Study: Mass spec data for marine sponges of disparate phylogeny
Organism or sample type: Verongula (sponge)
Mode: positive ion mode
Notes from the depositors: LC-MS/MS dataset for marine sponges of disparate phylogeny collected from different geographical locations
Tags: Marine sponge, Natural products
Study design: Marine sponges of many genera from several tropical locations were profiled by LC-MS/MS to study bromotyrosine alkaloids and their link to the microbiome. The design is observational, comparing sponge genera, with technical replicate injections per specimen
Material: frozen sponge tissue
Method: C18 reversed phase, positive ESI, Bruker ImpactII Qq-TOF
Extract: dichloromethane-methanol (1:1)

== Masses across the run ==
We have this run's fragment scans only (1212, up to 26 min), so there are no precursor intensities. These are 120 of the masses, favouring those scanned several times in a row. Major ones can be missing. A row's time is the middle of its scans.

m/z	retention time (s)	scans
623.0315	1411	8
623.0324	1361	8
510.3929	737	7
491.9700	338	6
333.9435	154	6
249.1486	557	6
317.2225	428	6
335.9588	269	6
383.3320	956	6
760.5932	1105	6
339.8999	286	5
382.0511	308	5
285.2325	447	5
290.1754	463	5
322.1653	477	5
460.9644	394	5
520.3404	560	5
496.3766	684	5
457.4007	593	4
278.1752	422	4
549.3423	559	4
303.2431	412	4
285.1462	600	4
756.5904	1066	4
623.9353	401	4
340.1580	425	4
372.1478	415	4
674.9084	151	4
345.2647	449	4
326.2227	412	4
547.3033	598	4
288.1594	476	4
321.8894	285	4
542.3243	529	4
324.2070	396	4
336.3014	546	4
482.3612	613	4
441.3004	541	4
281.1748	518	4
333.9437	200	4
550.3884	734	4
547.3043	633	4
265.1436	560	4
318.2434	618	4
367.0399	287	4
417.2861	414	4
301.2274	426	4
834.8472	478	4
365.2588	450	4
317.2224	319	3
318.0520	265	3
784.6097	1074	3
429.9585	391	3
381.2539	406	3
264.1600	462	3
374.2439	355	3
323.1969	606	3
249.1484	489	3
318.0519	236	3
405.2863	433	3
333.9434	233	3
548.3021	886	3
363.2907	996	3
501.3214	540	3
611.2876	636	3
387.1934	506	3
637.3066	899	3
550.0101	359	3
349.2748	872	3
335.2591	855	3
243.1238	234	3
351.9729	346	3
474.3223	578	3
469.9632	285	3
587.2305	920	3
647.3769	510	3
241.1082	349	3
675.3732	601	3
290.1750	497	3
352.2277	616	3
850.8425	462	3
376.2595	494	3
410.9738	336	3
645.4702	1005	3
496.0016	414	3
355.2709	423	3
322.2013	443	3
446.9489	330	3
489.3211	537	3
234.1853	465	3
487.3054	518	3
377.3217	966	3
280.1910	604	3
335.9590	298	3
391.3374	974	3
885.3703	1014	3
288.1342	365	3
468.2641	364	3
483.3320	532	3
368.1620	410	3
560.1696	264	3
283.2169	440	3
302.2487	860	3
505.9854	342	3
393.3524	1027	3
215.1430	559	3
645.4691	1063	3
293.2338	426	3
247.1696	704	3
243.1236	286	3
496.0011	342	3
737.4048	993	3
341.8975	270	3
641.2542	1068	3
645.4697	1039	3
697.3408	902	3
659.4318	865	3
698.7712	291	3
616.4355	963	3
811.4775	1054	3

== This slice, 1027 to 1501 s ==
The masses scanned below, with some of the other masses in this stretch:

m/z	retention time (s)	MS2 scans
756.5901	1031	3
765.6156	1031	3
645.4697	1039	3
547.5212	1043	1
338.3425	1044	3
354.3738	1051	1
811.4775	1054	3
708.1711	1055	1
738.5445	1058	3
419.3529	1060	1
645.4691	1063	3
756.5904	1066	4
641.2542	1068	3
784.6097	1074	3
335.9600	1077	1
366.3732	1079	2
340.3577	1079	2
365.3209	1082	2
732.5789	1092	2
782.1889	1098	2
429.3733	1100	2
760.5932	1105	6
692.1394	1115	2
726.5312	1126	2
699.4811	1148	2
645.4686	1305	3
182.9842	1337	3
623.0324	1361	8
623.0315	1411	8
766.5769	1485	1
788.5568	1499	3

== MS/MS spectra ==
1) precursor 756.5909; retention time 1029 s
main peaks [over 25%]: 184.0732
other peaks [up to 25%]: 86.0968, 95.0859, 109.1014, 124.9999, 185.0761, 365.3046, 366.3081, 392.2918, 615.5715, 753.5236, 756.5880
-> Composition C43H83NO7P+; not identified further. (p = 0.99). Likely class: Glycerophospholipids.
Peak assignments:
95.0859 C7H11+
184.0732 C5H15NO4P+
365.3046 C23H41O3+
392.2918 C20H43NO4P+
756.5880 C43H83NO7P+ precursor

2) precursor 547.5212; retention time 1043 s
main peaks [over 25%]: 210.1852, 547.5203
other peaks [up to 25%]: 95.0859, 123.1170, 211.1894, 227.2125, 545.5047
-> Formula only (level 4): ion C35H67N2O2+; adduct uncertain.
Peak assignments:
123.1170 C9H15+
210.1852 C13H24NO+
227.2125 C13H27N2O+
547.5203 C35H67N2O2+ precursor

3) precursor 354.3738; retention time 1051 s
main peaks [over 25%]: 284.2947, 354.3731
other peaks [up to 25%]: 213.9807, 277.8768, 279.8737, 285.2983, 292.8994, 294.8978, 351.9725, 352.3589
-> Ion C23H48NO+, likely [M+H]+ of C23H47NO; structure open.

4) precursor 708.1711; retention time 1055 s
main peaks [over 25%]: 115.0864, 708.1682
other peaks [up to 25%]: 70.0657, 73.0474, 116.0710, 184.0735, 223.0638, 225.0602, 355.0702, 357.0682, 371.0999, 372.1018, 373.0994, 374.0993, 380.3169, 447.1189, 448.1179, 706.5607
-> Low-mass fragments fit 116.0710 C5H10NO2+, 115.0864 C5H11N2O+, 70.0657 C4H8N+. Possible markers: 70.0657 (proline immonium).

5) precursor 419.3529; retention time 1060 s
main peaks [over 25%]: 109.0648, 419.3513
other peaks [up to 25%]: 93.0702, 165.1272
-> Composition C27H47O3+; not identified further. (p = 0.93).
Chance of each structure for C27H46O3 [M+H]+:
benzyl 10-hydroxyicosanoate, CCCCCCCCCCC(O)CCCCCCCCC(=O)OCc1ccccc1, p=0.27
C=CCCCCCCC1C(OC2CC(C)CCC2C(C)C)OC(=O)C1CC=CCC, p=0.10
CC(CCCC(C)(C)O)C1CCCC2C(CCC3=CC(O)CC(O)C3)=CCCC21C, p=0.06
something else, p=0.57
Peak assignments:
93.0702 C7H9+
109.0648 C7H9O+
165.1272 C11H17O+
419.3513 C27H47O3+ precursor

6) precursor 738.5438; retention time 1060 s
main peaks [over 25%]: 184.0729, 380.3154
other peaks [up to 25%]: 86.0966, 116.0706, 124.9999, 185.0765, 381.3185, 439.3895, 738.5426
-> ether phosphatidylcholine; PC O-34:5; C42H76NO7P; [M+H]+.
Peak assignments:
116.0706 C5H10NO2+
124.9999 C2H6O4P+
184.0729 C5H15NO4P+
380.3154 C23H42NO3+
738.5426 C42H77NO7P+ precursor

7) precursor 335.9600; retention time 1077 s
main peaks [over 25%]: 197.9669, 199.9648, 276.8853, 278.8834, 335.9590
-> Likely inorganic or metal-containing ion. (p = 0.80)

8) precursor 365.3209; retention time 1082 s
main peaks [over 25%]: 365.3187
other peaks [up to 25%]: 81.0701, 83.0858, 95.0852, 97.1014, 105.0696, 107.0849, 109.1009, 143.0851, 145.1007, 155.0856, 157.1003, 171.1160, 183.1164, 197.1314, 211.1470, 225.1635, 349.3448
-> Low-mass fragments fit 155.0856 C12H11+, 145.1007 C11H13+, 143.0851 C11H11+, 109.1009 C8H13+, 105.0696 C8H9+, 97.1014 C7H13+, 95.0852 C7H11+, 83.0858 C6H11+, 81.0701 C6H9+.

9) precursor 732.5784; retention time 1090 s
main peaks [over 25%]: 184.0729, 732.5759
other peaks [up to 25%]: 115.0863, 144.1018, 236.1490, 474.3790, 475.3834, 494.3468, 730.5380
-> [M+H]+ of DGTS 34:4, C44H77NO7 (rule-based lipid annotation).
Peak assignments:
144.1018 C7H14NO2+
236.1490 C10H22NO5+
474.3790 C26H52NO6+
494.3468 C28H48NO6+
732.5759 C44H78NO7+ precursor

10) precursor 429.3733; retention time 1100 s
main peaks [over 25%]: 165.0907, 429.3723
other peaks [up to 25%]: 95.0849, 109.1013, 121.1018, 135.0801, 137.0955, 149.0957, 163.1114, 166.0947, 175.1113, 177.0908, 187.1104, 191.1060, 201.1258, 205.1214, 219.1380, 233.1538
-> Composition C29H49O2+; not identified further. (p = 0.98). Likely class: Prenol lipids.
Chance of each structure for C29H48O2 [M+H]+:
Cc1c(C)c2c(c(C)c1O)CCC(C)(C=CCC(C)CCCC(C)CCCC(C)C)O2, p=0.26
something else, p=0.74
Peak assignments:
95.0849 C7H11+
135.0801 C9H11O+
137.0955 C9H13O+
149.0957 C10H13O+
163.1114 C11H15O+
165.0907 C10H13O2+
175.1113 C12H15O+
177.0908 C11H13O2+
219.1380 C14H19O2+
233.1538 C15H21O2+
429.3723 C29H49O2+ precursor

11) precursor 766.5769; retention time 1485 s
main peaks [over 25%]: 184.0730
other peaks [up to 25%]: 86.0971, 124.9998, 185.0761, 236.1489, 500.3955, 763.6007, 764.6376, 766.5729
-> ether phosphatidylcholine; PC O-36:5; C44H80NO7P; [M+H]+.
Peak assignments:
184.0730 C5H15NO4P+
766.5729 C44H81NO7P+ precursor

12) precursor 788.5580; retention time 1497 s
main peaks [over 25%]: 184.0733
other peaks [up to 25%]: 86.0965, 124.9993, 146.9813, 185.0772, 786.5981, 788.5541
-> Tentative composition C44H80NNaO7P+. (p = 0.84). Likely class: Glycerophospholipids. This scan alone may not settle the call.
Peak assignments:
86.0965 C5H12N+
146.9813 C2H5NaO4P+
788.5541 C44H80NNaO7P+ precursor

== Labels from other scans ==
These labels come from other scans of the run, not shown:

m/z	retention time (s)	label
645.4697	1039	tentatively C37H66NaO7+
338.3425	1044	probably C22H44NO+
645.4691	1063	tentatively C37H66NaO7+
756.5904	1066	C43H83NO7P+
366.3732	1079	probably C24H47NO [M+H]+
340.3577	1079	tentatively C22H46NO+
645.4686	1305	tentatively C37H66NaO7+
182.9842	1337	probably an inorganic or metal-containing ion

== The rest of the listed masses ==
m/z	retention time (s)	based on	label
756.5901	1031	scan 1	C43H83NO7P+
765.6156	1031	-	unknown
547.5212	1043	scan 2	C35H67N2O2+
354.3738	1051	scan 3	probably C23H47NO [M+H]+
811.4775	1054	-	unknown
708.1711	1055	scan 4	unknown
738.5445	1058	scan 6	PC O-34:5, C42H76NO7P [M+H]+
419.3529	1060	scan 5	C27H47O3+
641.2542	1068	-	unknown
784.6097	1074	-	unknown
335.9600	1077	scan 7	probably an inorganic or metal-containing ion
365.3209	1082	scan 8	unknown
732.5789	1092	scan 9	DGTS 34:4, C44H77NO7 [M+H]+
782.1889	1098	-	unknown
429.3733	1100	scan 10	C29H49O2+
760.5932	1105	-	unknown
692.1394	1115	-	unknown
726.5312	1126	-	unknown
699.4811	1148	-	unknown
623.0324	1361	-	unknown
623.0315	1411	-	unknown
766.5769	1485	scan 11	PC O-36:5, C44H80NO7P [M+H]+
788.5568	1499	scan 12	tentatively C44H80NNaO7P+